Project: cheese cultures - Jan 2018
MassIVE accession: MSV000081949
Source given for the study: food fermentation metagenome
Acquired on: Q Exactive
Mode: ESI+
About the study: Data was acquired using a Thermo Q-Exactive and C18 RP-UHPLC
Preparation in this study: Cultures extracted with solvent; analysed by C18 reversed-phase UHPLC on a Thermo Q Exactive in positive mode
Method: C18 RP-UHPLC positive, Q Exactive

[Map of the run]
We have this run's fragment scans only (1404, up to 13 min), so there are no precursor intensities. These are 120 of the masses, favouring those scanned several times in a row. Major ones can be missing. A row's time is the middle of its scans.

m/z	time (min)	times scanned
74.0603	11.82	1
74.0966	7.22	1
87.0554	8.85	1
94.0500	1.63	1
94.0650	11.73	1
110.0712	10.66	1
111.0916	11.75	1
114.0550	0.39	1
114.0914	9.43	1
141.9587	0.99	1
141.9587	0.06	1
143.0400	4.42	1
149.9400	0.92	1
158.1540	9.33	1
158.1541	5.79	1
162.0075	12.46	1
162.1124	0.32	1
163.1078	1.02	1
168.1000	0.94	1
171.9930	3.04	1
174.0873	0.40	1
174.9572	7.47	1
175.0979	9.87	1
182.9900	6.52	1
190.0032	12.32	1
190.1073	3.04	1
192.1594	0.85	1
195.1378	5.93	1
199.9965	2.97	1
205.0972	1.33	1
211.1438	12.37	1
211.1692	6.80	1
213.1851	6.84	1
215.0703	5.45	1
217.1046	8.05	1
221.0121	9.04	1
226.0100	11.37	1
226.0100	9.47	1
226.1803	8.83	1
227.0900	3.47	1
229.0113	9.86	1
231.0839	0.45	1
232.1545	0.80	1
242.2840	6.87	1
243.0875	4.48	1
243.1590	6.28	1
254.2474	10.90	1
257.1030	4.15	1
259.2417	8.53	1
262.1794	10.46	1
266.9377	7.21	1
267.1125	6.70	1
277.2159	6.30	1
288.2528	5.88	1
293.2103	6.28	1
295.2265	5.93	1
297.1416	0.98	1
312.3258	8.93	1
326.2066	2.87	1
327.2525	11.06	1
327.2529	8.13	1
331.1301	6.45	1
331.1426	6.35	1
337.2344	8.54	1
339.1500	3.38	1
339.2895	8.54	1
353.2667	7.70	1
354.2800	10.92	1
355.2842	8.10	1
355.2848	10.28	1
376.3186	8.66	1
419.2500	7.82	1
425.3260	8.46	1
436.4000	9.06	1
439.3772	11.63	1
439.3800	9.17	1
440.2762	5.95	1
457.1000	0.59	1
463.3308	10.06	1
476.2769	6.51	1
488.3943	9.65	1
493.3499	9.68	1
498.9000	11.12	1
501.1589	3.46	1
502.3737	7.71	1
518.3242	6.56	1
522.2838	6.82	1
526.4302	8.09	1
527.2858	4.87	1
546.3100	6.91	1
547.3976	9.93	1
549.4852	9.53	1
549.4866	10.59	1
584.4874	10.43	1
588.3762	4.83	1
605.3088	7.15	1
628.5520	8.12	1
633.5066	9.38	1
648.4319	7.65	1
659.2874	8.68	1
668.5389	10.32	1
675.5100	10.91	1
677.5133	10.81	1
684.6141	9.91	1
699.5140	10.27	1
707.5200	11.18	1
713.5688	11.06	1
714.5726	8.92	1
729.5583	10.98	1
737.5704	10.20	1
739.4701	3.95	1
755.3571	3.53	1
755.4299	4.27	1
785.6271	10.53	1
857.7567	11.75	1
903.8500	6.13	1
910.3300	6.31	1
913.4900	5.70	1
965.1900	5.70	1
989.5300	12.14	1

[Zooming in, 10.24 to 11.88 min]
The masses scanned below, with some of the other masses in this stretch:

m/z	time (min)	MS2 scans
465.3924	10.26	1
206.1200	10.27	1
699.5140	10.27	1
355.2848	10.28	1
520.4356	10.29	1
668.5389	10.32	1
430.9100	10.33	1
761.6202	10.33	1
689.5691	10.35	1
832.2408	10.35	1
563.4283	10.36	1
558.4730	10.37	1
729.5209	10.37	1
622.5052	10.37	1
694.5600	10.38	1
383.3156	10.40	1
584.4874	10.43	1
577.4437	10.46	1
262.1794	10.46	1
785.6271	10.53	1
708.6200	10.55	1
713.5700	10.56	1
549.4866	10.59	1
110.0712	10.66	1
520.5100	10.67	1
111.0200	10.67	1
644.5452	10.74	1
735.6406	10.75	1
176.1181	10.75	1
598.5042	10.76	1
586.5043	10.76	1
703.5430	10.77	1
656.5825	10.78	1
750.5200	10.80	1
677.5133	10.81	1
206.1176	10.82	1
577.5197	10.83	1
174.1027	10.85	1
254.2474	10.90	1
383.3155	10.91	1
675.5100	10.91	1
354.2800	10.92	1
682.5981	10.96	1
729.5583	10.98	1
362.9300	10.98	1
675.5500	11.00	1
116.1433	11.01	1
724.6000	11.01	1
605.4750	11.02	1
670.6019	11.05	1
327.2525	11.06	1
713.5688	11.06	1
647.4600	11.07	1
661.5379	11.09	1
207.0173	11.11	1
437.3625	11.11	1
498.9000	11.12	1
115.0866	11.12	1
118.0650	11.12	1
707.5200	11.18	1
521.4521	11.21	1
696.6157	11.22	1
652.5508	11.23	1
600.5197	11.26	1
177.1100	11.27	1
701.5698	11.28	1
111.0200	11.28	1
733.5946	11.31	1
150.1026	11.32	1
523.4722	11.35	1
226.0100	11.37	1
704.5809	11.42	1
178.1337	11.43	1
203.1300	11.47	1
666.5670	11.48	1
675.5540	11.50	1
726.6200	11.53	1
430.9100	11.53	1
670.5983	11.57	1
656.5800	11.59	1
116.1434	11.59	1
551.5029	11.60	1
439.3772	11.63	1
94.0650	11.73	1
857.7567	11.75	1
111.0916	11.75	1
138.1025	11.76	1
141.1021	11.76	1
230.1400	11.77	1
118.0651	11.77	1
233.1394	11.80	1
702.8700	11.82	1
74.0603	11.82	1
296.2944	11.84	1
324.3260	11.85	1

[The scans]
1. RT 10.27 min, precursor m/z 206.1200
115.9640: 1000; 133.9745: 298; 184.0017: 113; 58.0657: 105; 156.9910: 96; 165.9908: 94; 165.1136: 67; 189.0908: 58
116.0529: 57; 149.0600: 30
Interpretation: Fragments with one fitting formula: 58.0657 C3H8N+. Formula: undetermined. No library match.

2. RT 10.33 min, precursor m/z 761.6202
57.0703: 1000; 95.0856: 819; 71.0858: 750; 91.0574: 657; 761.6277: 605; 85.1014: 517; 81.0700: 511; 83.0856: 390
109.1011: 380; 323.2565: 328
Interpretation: Fragments with one fitting formula: 109.1011 C8H13+, 95.0856 C7H11+, 85.1014 C6H13+, 83.0856 C6H11+, 81.0700 C6H9+, 71.0858 C5H11+, 57.0703 C4H9+. Formula: undetermined. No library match.

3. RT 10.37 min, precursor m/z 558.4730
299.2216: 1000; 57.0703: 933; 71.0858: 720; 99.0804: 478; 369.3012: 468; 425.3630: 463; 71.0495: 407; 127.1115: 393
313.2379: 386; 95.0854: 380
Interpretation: Ion formula probably C32H64NO6+.
Annotated peaks: 57.0703 = C4H9+ | 71.0495 = C4H7O+ | 71.0858 = C5H11+ | 95.0854 = C7H11+ | 99.0804 = C6H11O+ | 127.1115 = C8H15O+ | 299.2216 = C17H31O4+ | 313.2379 = C18H33O4+ | 369.3012 = C22H41O4+ | 425.3630 = C26H49O4+

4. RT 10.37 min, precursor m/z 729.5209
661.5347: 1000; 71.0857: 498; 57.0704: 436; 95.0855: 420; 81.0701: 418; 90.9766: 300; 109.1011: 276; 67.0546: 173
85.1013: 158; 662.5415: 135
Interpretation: Fragments with one fitting formula: 109.1011 C8H13+, 95.0855 C7H11+, 85.1013 C6H13+, 81.0701 C6H9+, 71.0857 C5H11+, 67.0546 C5H7+, 57.0704 C4H9+. Formula: undetermined. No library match.

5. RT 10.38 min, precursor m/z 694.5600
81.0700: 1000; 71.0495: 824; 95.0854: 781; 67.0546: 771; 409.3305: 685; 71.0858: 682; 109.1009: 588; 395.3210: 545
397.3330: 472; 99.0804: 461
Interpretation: Ranked ion formulas (unconfirmed): C41H76NO7+ 0.60. The first would be C41H75NO7 as [M+H]+. Assuming C41H76NO7+: assigned product ions: 409.3305 C25H45O4+, 109.1009 C8H13+, 99.0804 C6H11O+, 95.0854 C7H11+, 81.0700 C6H9+, 71.0858 C5H11+, 71.0495 C4H7O+, 67.0546 C5H7+. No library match.

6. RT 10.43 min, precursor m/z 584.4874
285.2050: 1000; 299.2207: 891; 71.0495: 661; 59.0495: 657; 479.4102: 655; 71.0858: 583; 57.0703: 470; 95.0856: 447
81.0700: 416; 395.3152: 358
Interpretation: Ion formula probably C34H66NO6+.
Annotated peaks: 57.0703 = C4H9+ | 59.0495 = C3H7O+ | 71.0495 = C4H7O+ | 71.0858 = C5H11+ | 81.0700 = C6H9+ | 95.0856 = C7H11+ | 285.2050 = C16H29O4+ | 299.2207 = C17H31O4+ | 395.3152 = C24H43O4+ | 479.4102 = C30H55O4+

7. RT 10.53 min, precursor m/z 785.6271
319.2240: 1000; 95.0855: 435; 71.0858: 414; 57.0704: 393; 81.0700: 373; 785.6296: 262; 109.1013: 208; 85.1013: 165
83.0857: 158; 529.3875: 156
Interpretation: Ion formula probably C47H86NaO7+. This ion alone may not settle the call.
Annotated peaks: 57.0704 = C4H9+ | 71.0858 = C5H11+ | 81.0700 = C6H9+ | 83.0857 = C6H11+ | 85.1013 = C6H13+ | 95.0855 = C7H11+ | 109.1013 = C8H13+ | 319.2240 = C18H32NaO3+ | 529.3875 = C31H54NaO5+ | 785.6296 = C47H86NaO7+ (precursor)

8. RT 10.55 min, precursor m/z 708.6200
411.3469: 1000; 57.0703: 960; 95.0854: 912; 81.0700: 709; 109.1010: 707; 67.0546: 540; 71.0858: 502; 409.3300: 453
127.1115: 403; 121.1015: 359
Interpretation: Fragments with one fitting formula: 127.1115 C8H15O+, 121.1015 C9H13+, 109.1010 C8H13+, 95.0854 C7H11+, 81.0700 C6H9+, 71.0858 C5H11+, 67.0546 C5H7+, 57.0703 C4H9+. Formula: undetermined. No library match.

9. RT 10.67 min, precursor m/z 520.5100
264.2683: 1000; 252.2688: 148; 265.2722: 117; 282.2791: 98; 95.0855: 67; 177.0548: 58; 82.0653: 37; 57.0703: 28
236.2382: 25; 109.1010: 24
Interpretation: The fragments point to ceramide: Cer 18:1;O2/16:0, C34H67NO3, [M+H-H2O]+.
Annotated peaks: 95.0855 = C7H11+ | 252.2688 = C17H34N+ | 264.2683 = C18H34N+ | 282.2791 = C18H36NO+

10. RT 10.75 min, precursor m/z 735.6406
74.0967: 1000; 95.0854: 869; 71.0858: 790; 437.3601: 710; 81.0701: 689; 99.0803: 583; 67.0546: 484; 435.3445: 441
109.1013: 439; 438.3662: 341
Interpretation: Fragments with one fitting formula: 109.1013 C8H13+, 99.0803 C6H11O+, 95.0854 C7H11+, 81.0701 C6H9+, 74.0967 C4H12N+, 71.0858 C5H11+, 67.0546 C5H7+. Formula: undetermined. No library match.

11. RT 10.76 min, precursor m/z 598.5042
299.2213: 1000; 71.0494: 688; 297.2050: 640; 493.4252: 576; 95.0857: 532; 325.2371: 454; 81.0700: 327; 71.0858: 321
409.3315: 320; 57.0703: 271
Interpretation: triacylglycerol; TG 32:1; C35H64O6; [M+NH4]+.
Annotated peaks: 57.0703 = C4H9+ | 71.0494 = C4H7O+ | 71.0858 = C5H11+ | 81.0700 = C6H9+ | 95.0857 = C7H11+ | 297.2050 = C17H29O4+ | 299.2213 = C17H31O4+ | 325.2371 = C19H33O4+ | 409.3315 = C25H45O4+ | 493.4252 = C31H57O4+

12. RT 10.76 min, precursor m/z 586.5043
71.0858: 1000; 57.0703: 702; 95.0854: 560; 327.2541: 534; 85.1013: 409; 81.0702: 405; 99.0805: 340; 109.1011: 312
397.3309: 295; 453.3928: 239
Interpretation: triacylglycerol; TG 31:0; C34H64O6; [M+NH4]+. Sum composition; the individual chains are not resolved.
Annotated peaks: 57.0703 = C4H9+ | 71.0858 = C5H11+ | 81.0702 = C6H9+ | 85.1013 = C6H13+ | 95.0854 = C7H11+ | 99.0805 = C6H11O+ | 109.1011 = C8H13+ | 327.2541 = C19H35O4+ | 397.3309 = C24H45O4+ | 453.3928 = C28H53O4+

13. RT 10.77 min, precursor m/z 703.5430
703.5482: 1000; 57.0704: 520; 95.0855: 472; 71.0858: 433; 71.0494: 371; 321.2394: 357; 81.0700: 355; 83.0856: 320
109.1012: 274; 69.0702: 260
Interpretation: Fragments with one fitting formula: 109.1012 C8H13+, 95.0855 C7H11+, 83.0856 C6H11+, 81.0700 C6H9+, 71.0858 C5H11+, 71.0494 C4H7O+, 69.0702 C5H9+, 57.0704 C4H9+. Formula: undetermined. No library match.

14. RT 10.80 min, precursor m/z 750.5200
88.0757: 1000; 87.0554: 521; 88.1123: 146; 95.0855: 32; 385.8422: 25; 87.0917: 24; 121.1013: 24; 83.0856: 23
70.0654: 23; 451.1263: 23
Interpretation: Fragments with one fitting formula: 88.1123 C5H14N+, 88.0757 C4H10NO+, 87.0554 C3H7N2O+. Formula: undetermined. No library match.

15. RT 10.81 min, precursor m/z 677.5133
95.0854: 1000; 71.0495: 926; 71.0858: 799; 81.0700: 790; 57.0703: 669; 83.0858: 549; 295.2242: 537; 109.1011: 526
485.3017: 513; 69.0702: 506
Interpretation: Ion formula probably C39H74KO6+.
Annotated peaks: 57.0703 = C4H9+ | 69.0702 = C5H9+ | 71.0495 = C4H7O+ | 71.0858 = C5H11+ | 81.0700 = C6H9+ | 83.0858 = C6H11+ | 95.0854 = C7H11+ | 109.1011 = C8H13+

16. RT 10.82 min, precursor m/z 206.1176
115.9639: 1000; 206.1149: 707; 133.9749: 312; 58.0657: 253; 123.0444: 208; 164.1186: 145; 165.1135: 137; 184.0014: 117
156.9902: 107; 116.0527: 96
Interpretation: Fragments with one fitting formula: 165.1135 C8H13N4+, 123.0444 C7H7O2+, 58.0657 C3H8N+. Formula: undetermined. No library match.

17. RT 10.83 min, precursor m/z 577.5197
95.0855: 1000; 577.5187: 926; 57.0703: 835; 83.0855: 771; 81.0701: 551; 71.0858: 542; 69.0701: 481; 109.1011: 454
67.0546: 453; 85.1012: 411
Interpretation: Ion formula probably C37H69O4+.
Annotated peaks: 57.0703 = C4H9+ | 67.0546 = C5H7+ | 69.0701 = C5H9+ | 71.0858 = C5H11+ | 81.0701 = C6H9+ | 83.0855 = C6H11+ | 85.1012 = C6H13+ | 95.0855 = C7H11+ | 109.1011 = C8H13+ | 577.5187 = C37H69O4+ (precursor)

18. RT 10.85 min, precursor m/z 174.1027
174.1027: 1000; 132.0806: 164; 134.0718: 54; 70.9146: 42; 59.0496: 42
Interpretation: Composition C10H12N3+; not identified further.
Candidates, with the chance of each: 4-Hydroxydebrisoquine, N=C(N)N1Cc2ccccc2C(O)C1 as [M+H-H2O]+, p=28% | 3a,4,4a,9a-tetrahydro-1H-pyrazolo[4,3-b]quinoline, C1=CC2=CC3NN=CC3NC2C=C1 as [M+H]+, p=5% | 1-prop-1-en-2-ylbenzimidazol-2-amine, C=C(C)n1c(N)nc2ccccc21 as [M+H]+, p=3% | something else, p=64%
Annotated peaks: 132.0806 = C9H10N+ | 134.0718 = C7H8N3+ | 174.1027 = C10H12N3+ (precursor)

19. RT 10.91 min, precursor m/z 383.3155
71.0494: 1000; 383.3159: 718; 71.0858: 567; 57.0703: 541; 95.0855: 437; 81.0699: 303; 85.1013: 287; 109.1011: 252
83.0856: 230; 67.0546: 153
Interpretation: Composition C23H43O4+; not identified further. Likely class: Glycerolipids. Possibly formed in the source.
Annotated peaks: 57.0703 = C4H9+ | 67.0546 = C5H7+ | 71.0494 = C4H7O+ | 71.0858 = C5H11+ | 81.0699 = C6H9+ | 83.0856 = C6H11+ | 85.1013 = C6H13+ | 95.0855 = C7H11+ | 109.1011 = C8H13+ | 383.3159 = C23H43O4+ (precursor)

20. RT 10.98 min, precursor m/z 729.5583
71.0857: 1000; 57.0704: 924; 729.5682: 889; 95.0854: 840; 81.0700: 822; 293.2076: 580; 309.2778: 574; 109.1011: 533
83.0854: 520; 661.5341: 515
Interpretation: Fragments with one fitting formula: 109.1011 C8H13+, 95.0854 C7H11+, 83.0854 C6H11+, 81.0700 C6H9+, 71.0857 C5H11+, 57.0704 C4H9+. Formula: undetermined. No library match.

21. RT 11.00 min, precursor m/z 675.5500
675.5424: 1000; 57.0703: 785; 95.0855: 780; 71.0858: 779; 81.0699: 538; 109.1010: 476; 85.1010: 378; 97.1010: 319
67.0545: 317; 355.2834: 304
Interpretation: Fragments with one fitting formula: 109.1010 C8H13+, 97.1010 C7H13+, 95.0855 C7H11+, 85.1010 C6H13+, 81.0699 C6H9+, 71.0858 C5H11+, 67.0545 C5H7+, 57.0703 C4H9+. Ranked ion formulas (unconfirmed): C37H75N2O8+ 0.10. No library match.

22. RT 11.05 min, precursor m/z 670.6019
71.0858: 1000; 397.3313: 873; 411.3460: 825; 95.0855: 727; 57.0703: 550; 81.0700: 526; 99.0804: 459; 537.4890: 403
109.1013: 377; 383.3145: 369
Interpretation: Ion formula probably C40H80NO6+.
Annotated peaks: 57.0703 = C4H9+ | 71.0858 = C5H11+ | 81.0700 = C6H9+ | 95.0855 = C7H11+ | 99.0804 = C6H11O+ | 109.1013 = C8H13+ | 383.3145 = C23H43O4+ | 397.3313 = C24H45O4+ | 411.3460 = C25H47O4+ | 537.4890 = C34H65O4+

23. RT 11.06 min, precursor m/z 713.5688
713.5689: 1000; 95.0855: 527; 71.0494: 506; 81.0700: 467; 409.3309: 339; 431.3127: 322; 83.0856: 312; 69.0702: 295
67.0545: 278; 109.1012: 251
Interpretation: Ion formula probably C43H78NaO6+.
Annotated peaks: 67.0545 = C5H7+ | 69.0702 = C5H9+ | 71.0494 = C4H7O+ | 81.0700 = C6H9+ | 83.0856 = C6H11+ | 95.0855 = C7H11+ | 109.1012 = C8H13+ | 409.3309 = C25H45O4+ | 431.3127 = C25H44NaO4+ | 713.5689 = C43H78NaO6+ (precursor)

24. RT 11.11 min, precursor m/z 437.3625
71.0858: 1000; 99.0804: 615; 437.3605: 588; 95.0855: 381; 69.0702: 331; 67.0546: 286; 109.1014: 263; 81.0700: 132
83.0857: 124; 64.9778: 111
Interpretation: Composition C27H49O4+; not identified further. Likely class: Glycerolipids.
Annotated peaks: 67.0546 = C5H7+ | 69.0702 = C5H9+ | 71.0858 = C5H11+ | 81.0700 = C6H9+ | 83.0857 = C6H11+ | 95.0855 = C7H11+ | 99.0804 = C6H11O+ | 109.1014 = C8H13+ | 437.3605 = C27H49O4+ (precursor)

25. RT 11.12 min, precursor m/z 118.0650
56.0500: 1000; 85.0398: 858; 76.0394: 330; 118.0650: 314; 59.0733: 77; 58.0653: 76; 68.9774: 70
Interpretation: Ion formula probably C8H8N+.

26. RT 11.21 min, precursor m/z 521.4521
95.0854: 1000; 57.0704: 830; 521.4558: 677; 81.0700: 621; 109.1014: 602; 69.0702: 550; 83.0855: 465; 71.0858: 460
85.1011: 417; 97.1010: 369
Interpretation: Fragments with one fitting formula: 109.1014 C8H13+, 97.1010 C7H13+, 95.0854 C7H11+, 85.1011 C6H13+, 83.0855 C6H11+, 81.0700 C6H9+, 71.0858 C5H11+, 69.0702 C5H9+, 57.0704 C4H9+. Ranked ion formulas (unconfirmed): C28H61N2O6+ 0.10. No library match.

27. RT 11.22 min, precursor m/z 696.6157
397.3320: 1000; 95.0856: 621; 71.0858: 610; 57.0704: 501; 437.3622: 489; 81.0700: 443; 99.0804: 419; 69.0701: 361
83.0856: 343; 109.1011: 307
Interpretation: Composition C42H82NO6+; not identified further.
Annotated peaks: 57.0704 = C4H9+ | 69.0701 = C5H9+ | 71.0858 = C5H11+ | 81.0700 = C6H9+ | 83.0856 = C6H11+ | 95.0856 = C7H11+ | 99.0804 = C6H11O+ | 109.1011 = C8H13+ | 397.3320 = C24H45O4+ | 437.3622 = C27H49O4+

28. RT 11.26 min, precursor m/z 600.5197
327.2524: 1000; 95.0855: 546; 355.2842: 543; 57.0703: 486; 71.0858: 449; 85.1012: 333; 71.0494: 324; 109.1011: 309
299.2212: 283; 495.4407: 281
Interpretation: Level 3: TG 32:0 | C35H66O6 | [M+NH4]+.
Annotated peaks: 57.0703 = C4H9+ | 71.0494 = C4H7O+ | 71.0858 = C5H11+ | 85.1012 = C6H13+ | 95.0855 = C7H11+ | 109.1011 = C8H13+ | 299.2212 = C17H31O4+ | 327.2524 = C19H35O4+ | 355.2842 = C21H39O4+ | 495.4407 = C31H59O4+

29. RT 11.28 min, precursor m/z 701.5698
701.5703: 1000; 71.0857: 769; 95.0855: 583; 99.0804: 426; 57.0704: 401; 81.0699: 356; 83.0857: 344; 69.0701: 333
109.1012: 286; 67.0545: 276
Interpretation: Ion formula probably C42H78NaO6+.
Annotated peaks: 57.0704 = C4H9+ | 67.0545 = C5H7+ | 69.0701 = C5H9+ | 71.0857 = C5H11+ | 81.0699 = C6H9+ | 83.0857 = C6H11+ | 95.0855 = C7H11+ | 99.0804 = C6H11O+ | 109.1012 = C8H13+ | 701.5703 = C42H78NaO6+ (precursor)

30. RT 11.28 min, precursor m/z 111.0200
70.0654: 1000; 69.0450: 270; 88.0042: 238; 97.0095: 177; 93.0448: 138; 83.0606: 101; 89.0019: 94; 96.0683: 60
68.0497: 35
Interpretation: Formula: undetermined. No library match.

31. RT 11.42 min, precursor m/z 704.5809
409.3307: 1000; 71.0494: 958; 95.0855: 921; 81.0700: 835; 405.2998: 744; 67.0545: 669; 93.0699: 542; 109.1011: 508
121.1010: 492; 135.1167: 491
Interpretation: C43H78NO6+; most likely C43H74O6 as [M+NH4]+. No structure assigned. Likely class: Glycerolipids.
Annotated peaks: 67.0545 = C5H7+ | 71.0494 = C4H7O+ | 81.0700 = C6H9+ | 93.0699 = C7H9+ | 95.0855 = C7H11+ | 109.1011 = C8H13+ | 121.1010 = C9H13+ | 135.1167 = C10H15+ | 405.2998 = C25H41O4+ | 409.3307 = C25H45O4+

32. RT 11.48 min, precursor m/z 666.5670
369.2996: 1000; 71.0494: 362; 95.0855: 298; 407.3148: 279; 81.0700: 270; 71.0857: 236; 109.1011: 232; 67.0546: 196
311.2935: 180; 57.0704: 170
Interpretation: C40H76NO6+; most likely C40H72O6 as [M+NH4]+. No structure assigned. Likely class: Glycerolipids.
Annotated peaks: 57.0704 = C4H9+ | 67.0546 = C5H7+ | 71.0494 = C4H7O+ | 71.0857 = C5H11+ | 81.0700 = C6H9+ | 95.0855 = C7H11+ | 109.1011 = C8H13+ | 311.2935 = C20H39O2+ | 369.2996 = C22H41O4+ | 407.3148 = C25H43O4+

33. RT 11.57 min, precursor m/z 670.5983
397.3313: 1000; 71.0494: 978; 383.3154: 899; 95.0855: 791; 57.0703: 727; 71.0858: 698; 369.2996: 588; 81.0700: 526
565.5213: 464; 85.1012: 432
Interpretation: Composition C40H80NO6+; not identified further. Likely class: Glycerolipids.
Annotated peaks: 57.0703 = C4H9+ | 71.0494 = C4H7O+ | 71.0858 = C5H11+ | 81.0700 = C6H9+ | 85.1012 = C6H13+ | 95.0855 = C7H11+ | 369.2996 = C22H41O4+ | 383.3154 = C23H43O4+ | 397.3313 = C24H45O4+

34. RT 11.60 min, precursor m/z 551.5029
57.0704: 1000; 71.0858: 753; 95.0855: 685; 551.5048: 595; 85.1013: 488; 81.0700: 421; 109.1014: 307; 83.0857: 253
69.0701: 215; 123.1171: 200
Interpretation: Composition C35H67O4+; not identified further. Likely class: Glycerolipids.
Annotated peaks: 57.0704 = C4H9+ | 69.0701 = C5H9+ | 71.0858 = C5H11+ | 81.0700 = C6H9+ | 83.0857 = C6H11+ | 85.1013 = C6H13+ | 95.0855 = C7H11+ | 109.1014 = C8H13+ | 123.1171 = C9H15+ | 551.5048 = C35H67O4+ (precursor)

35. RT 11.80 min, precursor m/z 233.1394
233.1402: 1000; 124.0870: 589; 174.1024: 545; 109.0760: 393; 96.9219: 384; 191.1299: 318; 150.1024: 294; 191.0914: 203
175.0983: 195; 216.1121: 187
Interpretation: Ion formula probably C12H17N4O+.
Annotated peaks: 109.0760 = C6H9N2+ | 124.0870 = C6H10N3+ | 150.1024 = C8H12N3+ | 174.1024 = C10H12N3+ | 175.0983 = C9H11N4+ | 191.1299 = C10H15N4+ | 216.1121 = C12H14N3O+ | 233.1402 = C12H17N4O+ (precursor)

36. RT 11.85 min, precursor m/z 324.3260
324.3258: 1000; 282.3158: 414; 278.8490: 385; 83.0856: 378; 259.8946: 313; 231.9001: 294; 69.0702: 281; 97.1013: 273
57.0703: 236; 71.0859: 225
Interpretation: Composition C21H42NO+; not identified further.
Annotated peaks: 57.0703 = C4H9+ | 69.0702 = C5H9+ | 71.0859 = C5H11+ | 83.0856 = C6H11+ | 97.1013 = C7H13+ | 282.3158 = C19H40N+ | 324.3258 = C21H42NO+ (precursor)

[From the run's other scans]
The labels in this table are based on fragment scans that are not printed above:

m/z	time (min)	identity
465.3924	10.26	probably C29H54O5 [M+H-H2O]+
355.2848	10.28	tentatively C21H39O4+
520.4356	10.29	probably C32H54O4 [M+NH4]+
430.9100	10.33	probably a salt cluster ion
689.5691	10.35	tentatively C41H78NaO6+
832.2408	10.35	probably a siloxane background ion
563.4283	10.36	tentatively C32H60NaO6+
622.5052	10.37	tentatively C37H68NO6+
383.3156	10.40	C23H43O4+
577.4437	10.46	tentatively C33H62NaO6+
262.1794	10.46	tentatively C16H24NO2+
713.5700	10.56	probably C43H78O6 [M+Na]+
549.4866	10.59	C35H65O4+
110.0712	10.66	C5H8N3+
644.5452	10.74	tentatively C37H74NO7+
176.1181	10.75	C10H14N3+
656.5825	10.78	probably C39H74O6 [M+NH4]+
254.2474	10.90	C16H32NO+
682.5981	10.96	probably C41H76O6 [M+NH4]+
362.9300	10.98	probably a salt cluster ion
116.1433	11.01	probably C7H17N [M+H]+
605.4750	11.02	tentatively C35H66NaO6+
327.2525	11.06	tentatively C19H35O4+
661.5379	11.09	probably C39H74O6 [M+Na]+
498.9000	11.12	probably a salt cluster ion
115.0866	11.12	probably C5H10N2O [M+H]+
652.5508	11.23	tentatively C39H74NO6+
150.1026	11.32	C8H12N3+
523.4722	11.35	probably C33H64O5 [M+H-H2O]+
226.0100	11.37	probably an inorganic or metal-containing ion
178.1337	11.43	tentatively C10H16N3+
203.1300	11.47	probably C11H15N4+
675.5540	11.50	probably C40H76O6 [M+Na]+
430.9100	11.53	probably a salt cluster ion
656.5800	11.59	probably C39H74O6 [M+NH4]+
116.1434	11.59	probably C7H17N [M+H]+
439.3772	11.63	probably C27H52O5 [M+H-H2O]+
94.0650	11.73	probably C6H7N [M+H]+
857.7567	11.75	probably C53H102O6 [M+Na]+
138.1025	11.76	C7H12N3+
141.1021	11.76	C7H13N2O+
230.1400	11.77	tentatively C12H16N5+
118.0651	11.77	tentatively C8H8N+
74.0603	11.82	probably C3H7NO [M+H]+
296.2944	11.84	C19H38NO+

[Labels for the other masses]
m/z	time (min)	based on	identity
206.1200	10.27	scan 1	no label
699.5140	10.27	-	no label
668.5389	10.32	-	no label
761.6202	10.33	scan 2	no label
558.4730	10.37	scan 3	tentatively C32H64NO6+
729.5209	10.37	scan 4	no label
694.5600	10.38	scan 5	no label
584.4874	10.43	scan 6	tentatively C34H66NO6+
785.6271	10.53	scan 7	tentatively C47H86NaO7+
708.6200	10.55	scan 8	no label
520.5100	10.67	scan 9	Cer 18:1;O2/16:0, C34H67NO3 [M+H-H2O]+
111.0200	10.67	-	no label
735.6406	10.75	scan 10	no label
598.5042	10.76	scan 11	TG 32:1, C35H64O6 [M+NH4]+
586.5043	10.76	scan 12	TG 31:0, C34H64O6 [M+NH4]+
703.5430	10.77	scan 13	no label
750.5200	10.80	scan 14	no label
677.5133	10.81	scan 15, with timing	probably [M+K]+ of the molecule that gives 656.5825 (C39H74O6)
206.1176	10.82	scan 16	no label
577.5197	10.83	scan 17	tentatively C37H69O4+
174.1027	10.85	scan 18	C10H12N3+
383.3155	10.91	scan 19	C23H43O4+
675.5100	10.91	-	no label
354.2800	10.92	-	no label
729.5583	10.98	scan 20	no label
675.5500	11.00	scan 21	no label
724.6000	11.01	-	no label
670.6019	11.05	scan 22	tentatively C40H80NO6+
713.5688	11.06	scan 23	tentatively C43H78NaO6+
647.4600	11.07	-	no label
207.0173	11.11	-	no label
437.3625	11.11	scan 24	C27H49O4+
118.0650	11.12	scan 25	tentatively C8H8N+
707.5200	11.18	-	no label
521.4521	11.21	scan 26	no label
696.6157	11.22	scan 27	C42H82NO6+
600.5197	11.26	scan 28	TG 32:0, C35H66O6 [M+NH4]+
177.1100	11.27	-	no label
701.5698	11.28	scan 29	tentatively C42H78NaO6+
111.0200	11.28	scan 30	no label
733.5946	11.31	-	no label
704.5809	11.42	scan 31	probably C43H74O6 [M+NH4]+
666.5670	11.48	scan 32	probably C40H72O6 [M+NH4]+
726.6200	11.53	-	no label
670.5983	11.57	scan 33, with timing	probably [M+NH4]+ of the molecule that gives 675.5540 (C40H76O6)
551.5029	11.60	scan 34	C35H67O4+
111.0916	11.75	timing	probably [M+NH4]+ of the molecule that gives 94.0650 (C6H7N)
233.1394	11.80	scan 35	tentatively C12H17N4O+
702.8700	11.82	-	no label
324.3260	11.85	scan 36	C21H42NO+

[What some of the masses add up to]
- At 10.78 min, 2 masses probably come from one molecule, C39H74O6: 656.5825 [M+NH4]+ and 677.5133 [M+K]+.
- At 11.50 min, 2 masses probably come from one molecule, C40H76O6: 675.5540 [M+Na]+ and 670.5983 [M+NH4]+.
- At 11.73 min, 2 masses probably come from one molecule, C6H7N: 94.0650 [M+H]+ and 111.0916 [M+NH4]+.